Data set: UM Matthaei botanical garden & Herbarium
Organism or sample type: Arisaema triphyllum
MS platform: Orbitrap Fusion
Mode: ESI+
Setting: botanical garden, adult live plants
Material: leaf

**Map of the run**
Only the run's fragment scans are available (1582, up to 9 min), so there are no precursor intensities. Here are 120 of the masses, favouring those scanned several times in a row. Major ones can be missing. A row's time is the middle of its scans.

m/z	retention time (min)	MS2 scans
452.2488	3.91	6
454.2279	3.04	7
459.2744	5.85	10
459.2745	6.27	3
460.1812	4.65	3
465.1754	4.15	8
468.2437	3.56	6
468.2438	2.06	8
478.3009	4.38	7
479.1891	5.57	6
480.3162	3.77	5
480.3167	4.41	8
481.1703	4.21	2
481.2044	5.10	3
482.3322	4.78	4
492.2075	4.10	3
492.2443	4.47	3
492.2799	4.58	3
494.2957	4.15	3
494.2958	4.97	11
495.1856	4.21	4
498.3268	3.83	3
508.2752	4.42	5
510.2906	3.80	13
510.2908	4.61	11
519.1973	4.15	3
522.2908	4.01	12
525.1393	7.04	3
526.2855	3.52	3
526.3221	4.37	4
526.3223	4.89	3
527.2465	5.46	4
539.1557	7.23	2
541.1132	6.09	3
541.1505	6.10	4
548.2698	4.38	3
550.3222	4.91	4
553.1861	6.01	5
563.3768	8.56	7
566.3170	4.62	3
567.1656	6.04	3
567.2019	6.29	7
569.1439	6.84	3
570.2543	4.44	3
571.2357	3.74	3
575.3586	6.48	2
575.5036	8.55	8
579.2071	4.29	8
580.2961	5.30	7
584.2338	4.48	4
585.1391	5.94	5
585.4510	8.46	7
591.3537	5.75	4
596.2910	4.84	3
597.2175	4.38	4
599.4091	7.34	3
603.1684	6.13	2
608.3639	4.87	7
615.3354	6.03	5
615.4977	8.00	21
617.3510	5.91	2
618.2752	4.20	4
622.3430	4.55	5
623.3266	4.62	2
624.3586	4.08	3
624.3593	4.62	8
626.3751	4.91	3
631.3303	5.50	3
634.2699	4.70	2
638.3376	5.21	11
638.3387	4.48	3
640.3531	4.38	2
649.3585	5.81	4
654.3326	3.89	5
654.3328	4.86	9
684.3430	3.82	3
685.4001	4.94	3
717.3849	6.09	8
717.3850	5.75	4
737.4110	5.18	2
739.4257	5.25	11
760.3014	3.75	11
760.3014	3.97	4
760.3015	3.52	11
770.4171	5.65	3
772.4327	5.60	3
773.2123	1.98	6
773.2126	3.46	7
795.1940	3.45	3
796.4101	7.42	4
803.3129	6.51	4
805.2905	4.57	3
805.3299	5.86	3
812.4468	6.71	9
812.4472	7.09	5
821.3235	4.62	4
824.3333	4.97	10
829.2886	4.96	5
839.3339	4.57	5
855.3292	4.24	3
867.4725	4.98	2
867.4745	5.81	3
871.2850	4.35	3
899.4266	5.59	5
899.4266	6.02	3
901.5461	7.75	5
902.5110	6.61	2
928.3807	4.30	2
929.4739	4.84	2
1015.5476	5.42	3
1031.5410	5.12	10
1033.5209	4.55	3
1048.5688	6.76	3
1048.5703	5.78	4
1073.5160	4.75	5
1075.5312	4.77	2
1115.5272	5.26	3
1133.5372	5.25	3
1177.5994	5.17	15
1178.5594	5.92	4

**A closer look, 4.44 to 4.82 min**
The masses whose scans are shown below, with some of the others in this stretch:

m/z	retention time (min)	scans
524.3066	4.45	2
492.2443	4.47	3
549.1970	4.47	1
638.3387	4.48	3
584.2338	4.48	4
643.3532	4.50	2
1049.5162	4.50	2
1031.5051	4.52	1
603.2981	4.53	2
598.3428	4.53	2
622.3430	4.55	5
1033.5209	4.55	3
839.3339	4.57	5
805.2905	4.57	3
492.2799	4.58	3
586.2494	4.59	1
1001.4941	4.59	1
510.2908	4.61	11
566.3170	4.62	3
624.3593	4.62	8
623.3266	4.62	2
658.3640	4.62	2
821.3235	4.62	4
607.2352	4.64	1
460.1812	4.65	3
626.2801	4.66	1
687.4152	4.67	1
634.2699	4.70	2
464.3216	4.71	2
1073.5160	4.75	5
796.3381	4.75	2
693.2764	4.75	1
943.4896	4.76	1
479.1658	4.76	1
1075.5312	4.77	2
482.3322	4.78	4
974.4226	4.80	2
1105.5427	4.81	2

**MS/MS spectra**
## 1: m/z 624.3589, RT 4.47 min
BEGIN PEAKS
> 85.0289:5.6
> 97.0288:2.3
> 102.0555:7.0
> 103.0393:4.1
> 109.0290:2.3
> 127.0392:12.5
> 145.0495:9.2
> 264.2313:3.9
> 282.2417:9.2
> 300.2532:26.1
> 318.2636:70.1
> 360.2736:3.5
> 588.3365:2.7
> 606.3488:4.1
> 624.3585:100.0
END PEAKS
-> Ion C29H54NO13+, likely [M+H]+ of C29H53NO13; structure open. (p = 0.82). Class: Saccharolipids.
Peak assignments: 624.3585 precursor; 606.3488 C29H52NO12+ (loss of H2O); 360.2736 C19H38NO5+; 318.2636 C17H36NO4+; 300.2532 C17H34NO3+; 282.2417 C17H32NO2+; 264.2313 C17H30NO+; 145.0495 C6H9O4+; 127.0392 C6H7O3+; 103.0393 C4H7O3+; 102.0555 C4H8NO2+; 85.0289 C4H5O2+

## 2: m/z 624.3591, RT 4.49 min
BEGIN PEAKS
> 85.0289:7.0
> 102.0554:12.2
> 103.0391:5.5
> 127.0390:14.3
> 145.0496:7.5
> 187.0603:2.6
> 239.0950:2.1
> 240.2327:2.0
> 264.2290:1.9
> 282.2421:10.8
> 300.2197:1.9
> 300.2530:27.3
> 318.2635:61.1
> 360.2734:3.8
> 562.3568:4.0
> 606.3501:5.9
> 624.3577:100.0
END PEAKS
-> Ion C29H54NO13+, likely [M+H]+ of C29H53NO13; structure open. (p = 0.82). Class: Saccharolipids.
Peak assignments: 624.3577 precursor; 606.3501 C29H52NO12+ (loss of H2O); 562.3568 C28H52NO10+ (loss of CH2O3); 360.2734 C19H38NO5+; 318.2635 C17H36NO4+; 300.2530 C17H34NO3+; 282.2421 C17H32NO2+; 187.0603 C8H11O5+; 145.0496 C6H9O4+; 127.0390 C6H7O3+; 103.0391 C4H7O3+; 102.0554 C4H8NO2+; 85.0289 C4H5O2+

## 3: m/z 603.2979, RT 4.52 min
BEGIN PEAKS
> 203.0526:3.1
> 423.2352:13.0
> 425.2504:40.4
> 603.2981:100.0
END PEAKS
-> Ion C27H48NaO13+, likely [M+Na]+ of C27H48O13; structure open. (p = 0.98).
Peak assignments: 603.2981 precursor; 425.2504 C21H38NaO7+ (loss of C6H10O6); 423.2352 C21H36NaO7+ (loss of C6H12O6); 203.0526 C6H12NaO6+
Ranked candidates for C27H48O13 [M+Na]+: C=CC(C)(CCC=C(C)CCC(OC1OC(CO)C(O)C(O)C1O)C(C)(C)O)OC1OC(CO)C(O)C(O)C1O (in silico), p=13%; C=CC(C)(CCC=C(C)CCC(O)C(C)(C)OC1OC(CO)C(O)C(O)C1O)OC1OC(CO)C(O)C(O)C1O (in silico), p=5%; other, p=82%

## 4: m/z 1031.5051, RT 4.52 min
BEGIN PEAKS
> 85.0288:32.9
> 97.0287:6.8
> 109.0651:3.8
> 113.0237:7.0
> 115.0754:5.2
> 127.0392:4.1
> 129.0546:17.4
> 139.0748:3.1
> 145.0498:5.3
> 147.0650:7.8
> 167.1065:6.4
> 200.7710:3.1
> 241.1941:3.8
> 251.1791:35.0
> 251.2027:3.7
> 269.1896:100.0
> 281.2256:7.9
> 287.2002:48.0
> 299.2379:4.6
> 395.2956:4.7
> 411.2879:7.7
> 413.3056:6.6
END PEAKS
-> [M+H-H2O]+ of C50H80O23; a weak lead is Ruscoside, C=C(CCC1(O)OC2CC3C4CC=C5CC(OC6OCC(O)C(O)C6OC6OC(C)C(O)C(OC7OC(CO)C(O)C(O)C7O)C6O)CC(O)C5(C)C4CCC3(C)C2C1C)COC1OC(CO)C(O)C(O)C1O or something close to it. (p = 0.51). Class: Steroids and steroid derivatives.
Peak assignments: 413.3056 C27H41O3+; 411.2879 C27H39O3+; 395.2956 C27H39O2+; 299.2379 C21H31O+; 287.2002 C19H27O2+; 281.2256 C21H29+; 269.1896 C19H25O+; 251.1791 C19H23+; 167.1065 C10H15O2+; 147.0650 C6H11O4+; 145.0498 C6H9O4+; 129.0546 C6H9O3+; 127.0392 C6H7O3+; 115.0754 C6H11O2+; 113.0237 C5H5O3+; 97.0287 C5H5O2+; 85.0288 C4H5O2+

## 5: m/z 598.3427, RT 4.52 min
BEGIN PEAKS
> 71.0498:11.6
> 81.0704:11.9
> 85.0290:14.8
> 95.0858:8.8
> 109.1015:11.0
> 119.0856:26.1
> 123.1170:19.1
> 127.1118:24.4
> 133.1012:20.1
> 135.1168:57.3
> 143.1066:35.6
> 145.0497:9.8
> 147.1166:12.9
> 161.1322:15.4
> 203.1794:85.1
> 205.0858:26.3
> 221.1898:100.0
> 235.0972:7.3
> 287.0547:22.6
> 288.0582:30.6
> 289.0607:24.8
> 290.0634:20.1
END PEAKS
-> Elutes with scan 3, and the two masses fit one molecule, C27H48O13, as [M+Na]+ there and [M+NH4]+ here. That would make the ion C27H52NO13+.
Peak assignments: 290.0634 C11H14O9+•; 287.0547 C15H11O6+; 235.0972 C13H15O4+; 221.1898 C15H25O+; 205.0858 C12H13O3+; 203.1794 C15H23+; 161.1322 C12H17+; 147.1166 C11H15+; 145.0497 C6H9O4+; 143.1066 C8H15O2+; 135.1168 C10H15+; 133.1012 C10H13+; 127.1118 C8H15O+; 123.1170 C9H15+; 119.0856 C9H11+; 109.1015 C8H13+; 95.0858 C7H11+; 85.0290 C4H5O2+; 81.0704 C6H9+; 71.0498 C4H7O+

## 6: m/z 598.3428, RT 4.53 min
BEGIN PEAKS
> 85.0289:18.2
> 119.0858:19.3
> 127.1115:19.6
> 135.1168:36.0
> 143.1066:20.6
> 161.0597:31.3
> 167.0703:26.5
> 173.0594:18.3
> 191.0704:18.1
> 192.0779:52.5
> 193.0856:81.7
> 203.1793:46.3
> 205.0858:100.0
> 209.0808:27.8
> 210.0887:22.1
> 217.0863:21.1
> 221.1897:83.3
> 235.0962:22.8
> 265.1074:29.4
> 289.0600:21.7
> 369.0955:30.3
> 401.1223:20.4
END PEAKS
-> Appears at about the same time as scan 3, and together they fit one molecule, C27H48O13, as [M+Na]+ there and [M+NH4]+ here. The ion is then C27H52NO13+.
Peak assignments: 265.1074 C14H17O5+; 235.0962 C13H15O4+; 221.1897 C15H25O+; 217.0863 C13H13O3+; 210.0887 C11H14O4+•; 209.0808 C11H13O4+; 205.0858 C12H13O3+; 203.1793 C15H23+; 193.0856 C11H13O3+; 192.0779 C11H12O3+•; 191.0704 C11H11O3+; 173.0594 C11H9O2+; 167.0703 C9H11O3+; 161.0597 C10H9O2+; 143.1066 C8H15O2+; 135.1168 C10H15+; 127.1115 C8H15O+; 119.0858 C9H11+; 85.0289 C4H5O2+

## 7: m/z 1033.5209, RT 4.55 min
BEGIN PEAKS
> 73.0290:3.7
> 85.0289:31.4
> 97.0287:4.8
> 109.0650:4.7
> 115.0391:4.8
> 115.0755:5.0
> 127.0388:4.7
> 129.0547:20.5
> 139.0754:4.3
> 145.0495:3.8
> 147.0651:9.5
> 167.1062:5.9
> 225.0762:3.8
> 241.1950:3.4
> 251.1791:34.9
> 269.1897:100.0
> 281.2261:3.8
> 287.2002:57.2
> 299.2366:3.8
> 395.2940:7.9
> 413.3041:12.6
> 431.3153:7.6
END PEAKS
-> Ion formula C50H81O22+; adduct and structure open. (p = 1.00). Class: Steroids and steroid derivatives.
Peak assignments: 431.3153 C27H43O4+; 413.3041 C27H41O3+; 395.2940 C27H39O2+; 287.2002 C19H27O2+; 269.1897 C19H25O+; 251.1791 C19H23+; 167.1062 C10H15O2+; 147.0651 C6H11O4+; 139.0754 C8H11O2+; 129.0547 C6H9O3+; 127.0388 C6H7O3+; 115.0755 C6H11O2+; 115.0391 C5H7O3+; 109.0650 C7H9O+; 97.0287 C5H5O2+; 85.0289 C4H5O2+

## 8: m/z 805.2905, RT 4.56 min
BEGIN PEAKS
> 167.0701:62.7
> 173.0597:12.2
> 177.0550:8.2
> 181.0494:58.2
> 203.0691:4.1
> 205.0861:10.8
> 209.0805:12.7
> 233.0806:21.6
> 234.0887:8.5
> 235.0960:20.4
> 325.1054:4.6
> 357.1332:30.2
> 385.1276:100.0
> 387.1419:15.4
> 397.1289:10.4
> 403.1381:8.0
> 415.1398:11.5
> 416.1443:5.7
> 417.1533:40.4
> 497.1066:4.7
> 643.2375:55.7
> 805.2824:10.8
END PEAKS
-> Ion formula C39H49O18+; adduct and structure open. (p = 0.94). Class: Lignan glycosides.
Peak assignments: 805.2824 precursor; 643.2375 C33H39O13+ (loss of C6H10O5); 497.1066 C25H21O11+; 417.1533 C22H25O8+; 415.1398 C22H23O8+; 403.1381 C21H23O8+; 397.1289 C22H21O7+; 385.1276 C21H21O7+; 357.1332 C20H21O6+; 235.0960 C13H15O4+; 233.0806 C13H13O4+; 209.0805 C11H13O4+; 205.0861 C12H13O3+; 181.0494 C9H9O4+; 177.0550 C10H9O3+; 173.0597 C11H9O2+; 167.0701 C9H11O3+

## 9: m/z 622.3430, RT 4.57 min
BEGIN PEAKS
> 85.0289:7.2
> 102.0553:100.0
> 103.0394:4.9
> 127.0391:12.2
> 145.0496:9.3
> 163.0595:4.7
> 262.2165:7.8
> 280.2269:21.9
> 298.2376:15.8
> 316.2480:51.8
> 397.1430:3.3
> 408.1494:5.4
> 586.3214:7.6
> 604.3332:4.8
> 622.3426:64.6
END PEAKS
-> Ion formula C29H52NO13+; adduct and structure open. (p = 0.98). Class: Saccharolipids.
Peak assignments: 622.3426 precursor; 604.3332 C29H50NO12+ (loss of H2O); 586.3214 C29H48NO11+ (loss of 2 H2O); 408.1494 C16H26NO11+; 316.2480 C17H34NO4+; 298.2376 C17H32NO3+; 280.2269 C17H30NO2+; 262.2165 C17H28NO+; 163.0595 C6H11O5+; 145.0496 C6H9O4+; 127.0391 C6H7O3+; 103.0394 C4H7O3+; 102.0553 C4H8NO2+; 85.0289 C4H5O2+

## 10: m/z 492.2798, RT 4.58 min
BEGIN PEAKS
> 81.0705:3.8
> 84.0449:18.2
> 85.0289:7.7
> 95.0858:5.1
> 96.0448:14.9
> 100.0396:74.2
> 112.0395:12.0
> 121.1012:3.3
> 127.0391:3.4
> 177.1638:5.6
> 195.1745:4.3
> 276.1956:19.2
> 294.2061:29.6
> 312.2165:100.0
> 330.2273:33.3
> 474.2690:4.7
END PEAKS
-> Ion formula C23H42NO10+; adduct and structure open. (p = 0.99).
Peak assignments: 474.2690 C23H40NO9+ (loss of H2O); 330.2273 C17H32NO5+ (loss of C6H10O5); 312.2165 C17H30NO4+ (loss of C6H12O6); 294.2061 C17H28NO3+ (loss of C6H14O7); 195.1745 C13H23O+; 177.1638 C13H21+; 112.0395 C5H6NO2+; 100.0396 C4H6NO2+; 96.0448 C5H6NO+; 95.0858 C7H11+; 85.0289 C4H5O2+; 84.0449 C4H6NO+

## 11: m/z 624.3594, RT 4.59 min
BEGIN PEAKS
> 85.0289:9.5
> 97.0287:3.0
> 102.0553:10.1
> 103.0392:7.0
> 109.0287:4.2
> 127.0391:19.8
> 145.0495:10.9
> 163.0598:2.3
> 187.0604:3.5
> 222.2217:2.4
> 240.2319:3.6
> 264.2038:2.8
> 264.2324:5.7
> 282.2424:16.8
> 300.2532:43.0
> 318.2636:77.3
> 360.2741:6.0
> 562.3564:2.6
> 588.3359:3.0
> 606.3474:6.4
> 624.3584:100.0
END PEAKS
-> Ion C29H54NO13+, likely [M+H]+ of C29H53NO13; structure open. (p = 0.82). Class: Saccharolipids.
Peak assignments: 624.3584 precursor; 606.3474 C29H52NO12+ (loss of H2O); 360.2741 C19H38NO5+; 318.2636 C17H36NO4+; 300.2532 C17H34NO3+; 282.2424 C17H32NO2+; 264.2324 C17H30NO+; 240.2319 C15H30NO+; 187.0604 C8H11O5+; 145.0495 C6H9O4+; 127.0391 C6H7O3+; 109.0287 C6H5O2+; 103.0392 C4H7O3+; 102.0553 C4H8NO2+; 85.0289 C4H5O2+

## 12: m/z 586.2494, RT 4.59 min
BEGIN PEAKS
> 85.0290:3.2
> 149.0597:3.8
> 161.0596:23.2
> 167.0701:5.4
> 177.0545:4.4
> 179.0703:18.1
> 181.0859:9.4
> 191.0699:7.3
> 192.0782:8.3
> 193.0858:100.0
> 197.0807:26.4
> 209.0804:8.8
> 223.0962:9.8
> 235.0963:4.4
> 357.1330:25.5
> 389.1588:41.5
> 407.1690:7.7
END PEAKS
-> Ion C27H40NO13+, likely [M+NH4]+ of C27H36O13; structure open. (p = 0.99).
Peak assignments: 407.1690 C21H27O8+ (loss of C6H13NO5); 389.1588 C21H25O7+ (loss of C6H15NO6); 235.0963 C13H15O4+; 223.0962 C12H15O4+; 209.0804 C11H13O4+; 197.0807 C10H13O4+; 193.0858 C11H13O3+; 191.0699 C11H11O3+; 181.0859 C10H13O3+; 179.0703 C10H11O3+; 177.0545 C10H9O3+; 167.0701 C9H11O3+; 161.0596 C10H9O2+

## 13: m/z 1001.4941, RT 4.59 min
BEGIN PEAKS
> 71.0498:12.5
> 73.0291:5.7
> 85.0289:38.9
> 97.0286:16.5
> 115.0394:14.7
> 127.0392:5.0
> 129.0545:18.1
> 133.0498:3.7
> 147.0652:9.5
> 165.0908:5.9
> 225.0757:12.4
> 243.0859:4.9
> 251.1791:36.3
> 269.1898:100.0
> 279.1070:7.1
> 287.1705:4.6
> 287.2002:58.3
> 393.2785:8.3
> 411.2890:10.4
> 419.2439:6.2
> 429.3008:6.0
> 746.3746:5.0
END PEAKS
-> Ion C49H77O21+, likely [M+H]+ of C49H76O21; structure open. (p = 0.76). Class: Steroids and steroid derivatives.
Peak assignments: 429.3008 C27H41O4+; 419.2439 C24H35O6+; 411.2890 C27H39O3+; 393.2785 C27H37O2+; 287.2002 C19H27O2+; 279.1070 C11H19O8+; 269.1898 C19H25O+; 251.1791 C19H23+; 243.0859 C11H15O6+; 225.0757 C11H13O5+; 165.0908 C10H13O2+; 147.0652 C6H11O4+; 129.0545 C6H9O3+; 127.0392 C6H7O3+; 115.0394 C5H7O3+; 97.0286 C5H5O2+; 85.0289 C4H5O2+; 73.0291 C3H5O2+; 71.0498 C4H7O+

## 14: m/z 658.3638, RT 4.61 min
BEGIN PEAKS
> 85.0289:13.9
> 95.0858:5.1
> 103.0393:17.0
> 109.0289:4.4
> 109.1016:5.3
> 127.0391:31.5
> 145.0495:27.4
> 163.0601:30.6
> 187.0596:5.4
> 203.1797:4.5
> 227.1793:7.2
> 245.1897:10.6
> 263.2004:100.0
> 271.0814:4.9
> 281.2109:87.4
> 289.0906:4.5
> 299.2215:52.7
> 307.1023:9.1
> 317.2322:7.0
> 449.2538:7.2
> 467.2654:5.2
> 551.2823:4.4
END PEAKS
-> Ion C29H56NO15+, likely [M+NH4]+ of C29H52O15; structure open. (p = 0.94).
Peak assignments: 317.2322 C17H33O5+; 307.1023 C12H19O9+; 299.2215 C17H31O4+; 289.0906 C12H17O8+; 281.2109 C17H29O3+; 271.0814 C12H15O7+; 263.2004 C17H27O2+; 245.1897 C17H25O+; 227.1793 C17H23+; 203.1797 C15H23+; 187.0596 C8H11O5+; 163.0601 C6H11O5+; 145.0495 C6H9O4+; 127.0391 C6H7O3+; 109.1016 C8H13+; 109.0289 C6H5O2+; 103.0393 C4H7O3+; 95.0858 C7H11+; 85.0289 C4H5O2+

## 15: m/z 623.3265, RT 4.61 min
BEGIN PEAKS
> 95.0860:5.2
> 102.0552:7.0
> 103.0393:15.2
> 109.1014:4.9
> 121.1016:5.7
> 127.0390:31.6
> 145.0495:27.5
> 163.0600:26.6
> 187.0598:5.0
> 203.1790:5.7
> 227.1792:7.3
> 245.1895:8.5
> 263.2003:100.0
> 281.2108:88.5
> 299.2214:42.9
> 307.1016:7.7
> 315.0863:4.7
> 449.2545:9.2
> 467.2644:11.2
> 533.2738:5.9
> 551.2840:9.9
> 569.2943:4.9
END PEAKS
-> Elutes with scan 14, and together they fit one molecule, C29H52O15, as [M+NH4]+ there and [M+H-H2O]+ here. So this ion is probably C29H51O14+.
Peak assignments: 569.2943 C29H45O11+ (loss of 3 H2O); 551.2840 C29H43O10+; 533.2738 C29H41O9+; 315.0863 C17H15O6+; 307.1016 C12H19O9+; 299.2214 C17H31O4+; 281.2108 C17H29O3+; 263.2003 C17H27O2+; 245.1895 C17H25O+; 227.1792 C17H23+; 203.1790 C15H23+; 187.0598 C8H11O5+; 163.0600 C6H11O5+; 145.0495 C6H9O4+; 127.0390 C6H7O3+; 121.1016 C9H13+; 109.1014 C8H13+; 103.0393 C4H7O3+; 95.0860 C7H11+

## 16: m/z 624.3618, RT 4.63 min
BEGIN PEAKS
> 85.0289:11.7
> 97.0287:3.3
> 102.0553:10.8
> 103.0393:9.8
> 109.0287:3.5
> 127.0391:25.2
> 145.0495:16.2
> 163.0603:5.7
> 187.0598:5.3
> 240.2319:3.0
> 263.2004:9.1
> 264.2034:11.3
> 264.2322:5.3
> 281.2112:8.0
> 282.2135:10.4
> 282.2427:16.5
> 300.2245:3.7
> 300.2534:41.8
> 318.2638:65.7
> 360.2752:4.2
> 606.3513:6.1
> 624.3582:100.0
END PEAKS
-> Ion C29H54NO13+, likely [M+H]+ of C29H53NO13; structure open. (p = 0.81). Class: Saccharolipids.
Peak assignments: 624.3582 precursor; 360.2752 C19H38NO5+; 318.2638 C17H36NO4+; 300.2534 C17H34NO3+; 282.2427 C17H32NO2+; 281.2112 C17H29O3+; 264.2322 C17H30NO+; 263.2004 C17H27O2+; 240.2319 C15H30NO+; 187.0598 C8H11O5+; 163.0603 C6H11O5+; 145.0495 C6H9O4+; 127.0391 C6H7O3+; 109.0287 C6H5O2+; 103.0393 C4H7O3+; 102.0553 C4H8NO2+; 97.0287 C5H5O2+; 85.0289 C4H5O2+

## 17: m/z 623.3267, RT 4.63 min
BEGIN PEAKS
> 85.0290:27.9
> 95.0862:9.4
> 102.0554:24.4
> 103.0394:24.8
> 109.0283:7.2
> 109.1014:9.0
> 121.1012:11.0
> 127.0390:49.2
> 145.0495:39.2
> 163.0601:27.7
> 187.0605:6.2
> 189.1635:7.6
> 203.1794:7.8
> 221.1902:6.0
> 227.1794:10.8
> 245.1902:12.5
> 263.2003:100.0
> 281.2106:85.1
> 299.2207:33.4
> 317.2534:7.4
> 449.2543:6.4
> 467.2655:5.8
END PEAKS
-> Comes out with scan 14, and the two masses fit one molecule, C29H52O15, as [M+NH4]+ there and [M+H-H2O]+ here. That would make the ion C29H51O14+.
Peak assignments: 299.2207 C17H31O4+; 281.2106 C17H29O3+; 263.2003 C17H27O2+; 245.1902 C17H25O+; 227.1794 C17H23+; 221.1902 C15H25O+; 203.1794 C15H23+; 189.1635 C14H21+; 187.0605 C8H11O5+; 163.0601 C6H11O5+; 145.0495 C6H9O4+; 127.0390 C6H7O3+; 121.1012 C9H13+; 109.1014 C8H13+; 109.0283 C6H5O2+; 103.0394 C4H7O3+; 95.0862 C7H11+; 85.0290 C4H5O2+

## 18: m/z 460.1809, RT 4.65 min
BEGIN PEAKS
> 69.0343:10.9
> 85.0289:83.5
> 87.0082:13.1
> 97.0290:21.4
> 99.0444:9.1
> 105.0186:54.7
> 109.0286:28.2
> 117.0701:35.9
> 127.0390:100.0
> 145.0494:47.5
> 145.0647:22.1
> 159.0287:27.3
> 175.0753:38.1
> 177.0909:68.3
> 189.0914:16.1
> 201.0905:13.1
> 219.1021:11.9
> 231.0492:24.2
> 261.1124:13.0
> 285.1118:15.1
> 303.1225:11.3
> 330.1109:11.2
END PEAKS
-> Ion C20H30NO11+, likely [M+NH4]+ of C20H26O11; structure open. (p = 1.00).
Peak assignments: 330.1109 C18H18O6+•; 303.1225 C17H19O5+; 285.1118 C17H17O4+; 261.1124 C15H17O4+ (loss of C5H13NO7); 231.0492 C9H11O7+; 219.1021 C13H15O3+; 201.0905 C13H13O2+; 189.0914 C12H13O2+; 177.0909 C11H13O2+; 175.0753 C11H11O2+; 159.0287 C6H7O5+; 145.0647 C10H9O+; 145.0494 C6H9O4+; 127.0390 C6H7O3+; 117.0701 C9H9+; 109.0286 C6H5O2+; 105.0186 C3H5O4+; 99.0444 C5H7O2+; 97.0290 C5H5O2+; 87.0082 C3H3O3+; 85.0289 C4H5O2+; 69.0343 C4H5O+

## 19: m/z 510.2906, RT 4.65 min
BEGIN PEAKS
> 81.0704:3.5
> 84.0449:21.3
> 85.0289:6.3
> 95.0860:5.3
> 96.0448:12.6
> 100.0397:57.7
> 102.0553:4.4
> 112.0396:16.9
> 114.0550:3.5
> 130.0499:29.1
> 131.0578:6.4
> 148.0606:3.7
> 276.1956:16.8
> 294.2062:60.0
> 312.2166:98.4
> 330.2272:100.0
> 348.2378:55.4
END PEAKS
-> Ion formula C23H44NO11+; adduct and structure open. (p = 0.99). Class: Fatty Acyls.
Peak assignments: 348.2378 C17H34NO6+ (loss of C6H10O5); 330.2272 C17H32NO5+ (loss of C6H12O6); 312.2166 C17H30NO4+ (loss of C6H14O7); 276.1956 C17H26NO2+; 130.0499 C5H8NO3+; 112.0396 C5H6NO2+; 102.0553 C4H8NO2+; 100.0397 C4H6NO2+; 96.0448 C5H6NO+; 95.0860 C7H11+; 85.0289 C4H5O2+; 84.0449 C4H6NO+

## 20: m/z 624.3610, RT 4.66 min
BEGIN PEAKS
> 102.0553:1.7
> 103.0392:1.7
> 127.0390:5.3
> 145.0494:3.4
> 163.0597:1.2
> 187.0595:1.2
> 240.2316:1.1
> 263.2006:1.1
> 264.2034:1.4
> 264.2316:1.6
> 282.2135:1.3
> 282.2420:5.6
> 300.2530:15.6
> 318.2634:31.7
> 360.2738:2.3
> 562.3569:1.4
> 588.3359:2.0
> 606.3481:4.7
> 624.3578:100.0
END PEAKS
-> Ion C29H54NO13+, likely [M+H]+ of C29H53NO13; structure open. (p = 0.82). Class: Saccharolipids.
Peak assignments: 624.3578 precursor; 606.3481 C29H52NO12+ (loss of H2O); 588.3359 C29H50NO11+ (loss of 2 H2O); 562.3569 C28H52NO10+ (loss of CH2O3); 360.2738 C19H38NO5+; 318.2634 C17H36NO4+; 300.2530 C17H34NO3+; 282.2420 C17H32NO2+; 264.2316 C17H30NO+; 145.0494 C6H9O4+; 127.0390 C6H7O3+; 103.0392 C4H7O3+; 102.0553 C4H8NO2+

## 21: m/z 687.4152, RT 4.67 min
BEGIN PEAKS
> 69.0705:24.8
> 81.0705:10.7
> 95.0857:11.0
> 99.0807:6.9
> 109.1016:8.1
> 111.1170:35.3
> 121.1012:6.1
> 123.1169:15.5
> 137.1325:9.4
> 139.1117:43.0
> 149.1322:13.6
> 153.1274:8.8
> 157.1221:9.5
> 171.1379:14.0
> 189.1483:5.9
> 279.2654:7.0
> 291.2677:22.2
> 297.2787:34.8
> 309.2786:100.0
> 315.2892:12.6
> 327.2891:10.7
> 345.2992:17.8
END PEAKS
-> Ion formula probably C32H63O15+. (p = 0.81).
Peak assignments: 345.2992 C20H41O4+; 327.2891 C20H39O3+; 315.2892 C19H39O3+; 309.2786 C20H37O2+; 297.2787 C19H37O2+; 291.2677 C20H35O+; 189.1483 C10H21O3+; 171.1379 C10H19O2+; 157.1221 C9H17O2+; 153.1274 C10H17O+; 149.1322 C11H17+; 139.1117 C9H15O+; 137.1325 C10H17+; 123.1169 C9H15+; 121.1012 C9H13+; 111.1170 C8H15+; 109.1016 C8H13+; 99.0807 C6H11O+; 95.0857 C7H11+; 81.0705 C6H9+; 69.0705 C5H9+

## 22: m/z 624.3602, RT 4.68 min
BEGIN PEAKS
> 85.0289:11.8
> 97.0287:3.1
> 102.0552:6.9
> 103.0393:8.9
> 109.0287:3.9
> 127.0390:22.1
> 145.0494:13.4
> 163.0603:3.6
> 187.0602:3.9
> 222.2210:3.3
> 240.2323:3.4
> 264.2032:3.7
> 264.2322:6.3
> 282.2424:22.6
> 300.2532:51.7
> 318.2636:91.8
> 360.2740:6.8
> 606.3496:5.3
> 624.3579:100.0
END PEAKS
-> Ion C29H54NO13+, likely [M+H]+ of C29H53NO13; structure open. (p = 0.82). Class: Saccharolipids.
Peak assignments: 624.3579 precursor; 606.3496 C29H52NO12+ (loss of H2O); 360.2740 C19H38NO5+; 318.2636 C17H36NO4+; 300.2532 C17H34NO3+; 282.2424 C17H32NO2+; 264.2322 C17H30NO+; 187.0602 C8H11O5+; 145.0494 C6H9O4+; 127.0390 C6H7O3+; 109.0287 C6H5O2+; 103.0393 C4H7O3+; 102.0552 C4H8NO2+; 85.0289 C4H5O2+

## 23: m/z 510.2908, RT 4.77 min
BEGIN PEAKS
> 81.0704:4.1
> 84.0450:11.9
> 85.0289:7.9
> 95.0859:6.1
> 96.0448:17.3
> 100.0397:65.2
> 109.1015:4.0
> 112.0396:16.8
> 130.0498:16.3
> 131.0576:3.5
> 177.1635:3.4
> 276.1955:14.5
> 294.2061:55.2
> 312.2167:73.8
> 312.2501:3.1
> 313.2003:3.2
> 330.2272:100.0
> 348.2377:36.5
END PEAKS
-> Ion formula C23H44NO11+; adduct and structure open. (p = 0.99). Class: Fatty Acyls.
Peak assignments: 348.2377 C17H34NO6+ (loss of C6H10O5); 330.2272 C17H32NO5+ (loss of C6H12O6); 312.2167 C17H30NO4+ (loss of C6H14O7); 276.1955 C17H26NO2+; 130.0498 C5H8NO3+; 112.0396 C5H6NO2+; 109.1015 C8H13+; 100.0397 C4H6NO2+; 96.0448 C5H6NO+; 95.0859 C7H11+; 85.0289 C4H5O2+; 84.0450 C4H6NO+; 81.0704 C6H9+

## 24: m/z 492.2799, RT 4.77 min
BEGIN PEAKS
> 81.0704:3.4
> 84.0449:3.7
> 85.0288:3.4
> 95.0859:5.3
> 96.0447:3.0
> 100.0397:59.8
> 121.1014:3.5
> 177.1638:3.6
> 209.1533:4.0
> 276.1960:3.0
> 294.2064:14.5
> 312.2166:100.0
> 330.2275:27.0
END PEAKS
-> Ion formula C23H42NO10+; adduct and structure open. (p = 0.99).
Peak assignments: 330.2275 C17H32NO5+ (loss of C6H10O5); 312.2166 C17H30NO4+ (loss of C6H12O6); 294.2064 C17H28NO3+ (loss of C6H14O7); 209.1533 C13H21O2+; 100.0397 C4H6NO2+; 95.0859 C7H11+

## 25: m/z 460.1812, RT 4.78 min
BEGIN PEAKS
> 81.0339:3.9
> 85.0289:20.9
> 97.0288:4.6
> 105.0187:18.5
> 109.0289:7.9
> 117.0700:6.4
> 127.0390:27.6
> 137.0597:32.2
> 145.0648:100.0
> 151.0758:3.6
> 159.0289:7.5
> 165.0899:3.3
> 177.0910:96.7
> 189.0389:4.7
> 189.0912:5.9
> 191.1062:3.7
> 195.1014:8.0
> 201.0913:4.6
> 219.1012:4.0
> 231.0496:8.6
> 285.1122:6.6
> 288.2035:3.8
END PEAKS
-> Ion C20H30NO11+, likely [M+NH4]+ of C20H26O11; structure open. (p = 0.97).
Peak assignments: 285.1122 C17H17O4+; 231.0496 C9H11O7+; 201.0913 C13H13O2+; 195.1014 C11H15O3+; 189.0912 C12H13O2+; 189.0389 C7H9O6+; 177.0910 C11H13O2+; 159.0289 C6H7O5+; 145.0648 C10H9O+; 137.0597 C8H9O2+; 127.0390 C6H7O3+; 117.0700 C9H9+; 109.0289 C6H5O2+; 105.0187 C3H5O4+; 97.0288 C5H5O2+; 85.0289 C4H5O2+

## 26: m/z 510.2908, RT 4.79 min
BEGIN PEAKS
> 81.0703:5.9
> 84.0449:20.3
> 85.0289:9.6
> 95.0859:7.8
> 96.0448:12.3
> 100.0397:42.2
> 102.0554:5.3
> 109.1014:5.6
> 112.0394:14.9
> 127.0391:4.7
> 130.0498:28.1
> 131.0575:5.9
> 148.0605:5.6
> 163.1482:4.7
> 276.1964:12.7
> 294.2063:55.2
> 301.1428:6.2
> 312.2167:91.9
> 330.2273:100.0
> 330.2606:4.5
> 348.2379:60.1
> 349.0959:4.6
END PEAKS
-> Ion formula C23H44NO11+; adduct and structure open. (p = 0.99). Class: Fatty Acyls.
Peak assignments: 348.2379 C17H34NO6+ (loss of C6H10O5); 330.2273 C17H32NO5+ (loss of C6H12O6); 312.2167 C17H30NO4+ (loss of C6H14O7); 276.1964 C17H26NO2+; 163.1482 C12H19+; 148.0605 C5H10NO4+; 130.0498 C5H8NO3+; 127.0391 C6H7O3+; 112.0394 C5H6NO2+; 109.1014 C8H13+; 102.0554 C4H8NO2+; 100.0397 C4H6NO2+; 96.0448 C5H6NO+; 95.0859 C7H11+; 85.0289 C4H5O2+; 84.0449 C4H6NO+; 81.0703 C6H9+

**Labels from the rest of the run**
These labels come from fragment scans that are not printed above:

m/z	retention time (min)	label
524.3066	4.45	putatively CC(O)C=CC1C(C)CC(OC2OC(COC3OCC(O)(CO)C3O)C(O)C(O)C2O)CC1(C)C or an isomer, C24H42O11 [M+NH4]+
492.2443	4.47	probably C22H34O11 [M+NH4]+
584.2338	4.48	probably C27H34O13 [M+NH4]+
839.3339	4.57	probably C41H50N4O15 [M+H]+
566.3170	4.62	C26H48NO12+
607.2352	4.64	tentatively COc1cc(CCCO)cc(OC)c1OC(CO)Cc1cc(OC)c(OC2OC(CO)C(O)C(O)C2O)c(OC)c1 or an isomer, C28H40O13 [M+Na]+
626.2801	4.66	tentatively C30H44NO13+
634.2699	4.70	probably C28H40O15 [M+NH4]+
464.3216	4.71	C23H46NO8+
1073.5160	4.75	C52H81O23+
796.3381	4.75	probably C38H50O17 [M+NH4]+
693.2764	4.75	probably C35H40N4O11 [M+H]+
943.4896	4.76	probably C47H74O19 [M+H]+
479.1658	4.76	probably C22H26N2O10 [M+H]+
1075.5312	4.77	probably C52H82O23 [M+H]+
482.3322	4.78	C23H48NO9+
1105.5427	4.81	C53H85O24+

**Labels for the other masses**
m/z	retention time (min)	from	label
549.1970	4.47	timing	probably [M+H-H2O]+ of the molecule that gives 584.2338 (C27H34O13)
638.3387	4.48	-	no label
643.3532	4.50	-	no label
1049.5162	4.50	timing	probably [M+H]+ of the molecule that gives 1031.5051 (tentatively Ruscoside or an isomer)
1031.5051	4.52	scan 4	tentatively Ruscoside or an isomer, C50H80O23 [M+H-H2O]+
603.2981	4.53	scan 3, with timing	probably [M+Na]+ of the molecule that gives 598.3428 (C27H48O13)
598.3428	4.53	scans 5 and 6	probably C27H48O13 [M+NH4]+
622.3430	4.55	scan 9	C29H52NO13+
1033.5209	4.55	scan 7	C50H81O22+
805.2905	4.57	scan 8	C39H49O18+
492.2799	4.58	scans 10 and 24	C23H42NO10+
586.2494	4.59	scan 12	probably C27H36O13 [M+NH4]+
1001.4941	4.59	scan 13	probably C49H76O21 [M+H]+
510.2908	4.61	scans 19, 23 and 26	C23H44NO11+
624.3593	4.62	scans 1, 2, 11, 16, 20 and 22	probably C29H53NO13 [M+H]+
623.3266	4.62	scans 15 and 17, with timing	probably [M+H-H2O]+ of the molecule that gives 658.3640 (C29H52O15)
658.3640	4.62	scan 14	probably C29H52O15 [M+NH4]+
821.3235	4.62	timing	probably [M+H-H2O]+ of the molecule that gives 839.3339 (C41H50N4O15)
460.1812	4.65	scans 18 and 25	probably C20H26O11 [M+NH4]+
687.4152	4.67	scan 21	tentatively C32H63O15+
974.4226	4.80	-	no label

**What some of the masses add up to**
- At 4.48 min, 2 masses probably come from one molecule, C27H34O13: 584.2338 [M+NH4]+ and 549.1970 [M+H-H2O]+.
- At 4.52 min, 2 masses probably come from one molecule, tentatively Ruscoside or an isomer (C50H80O23): 1031.5051 [M+H-H2O]+ and 1049.5162 [M+H]+.
- At 4.53 min, 2 masses probably come from one molecule, C27H48O13: 598.3428 [M+NH4]+ and 603.2981 [M+Na]+.
- At 4.57 min, 2 masses probably come from one molecule, C41H50N4O15: 839.3339 [M+H]+ and 821.3235 [M+H-H2O]+.
- At 4.62 min, 2 masses probably come from one molecule, C29H52O15: 658.3640 [M+NH4]+ and 623.3266 [M+H-H2O]+.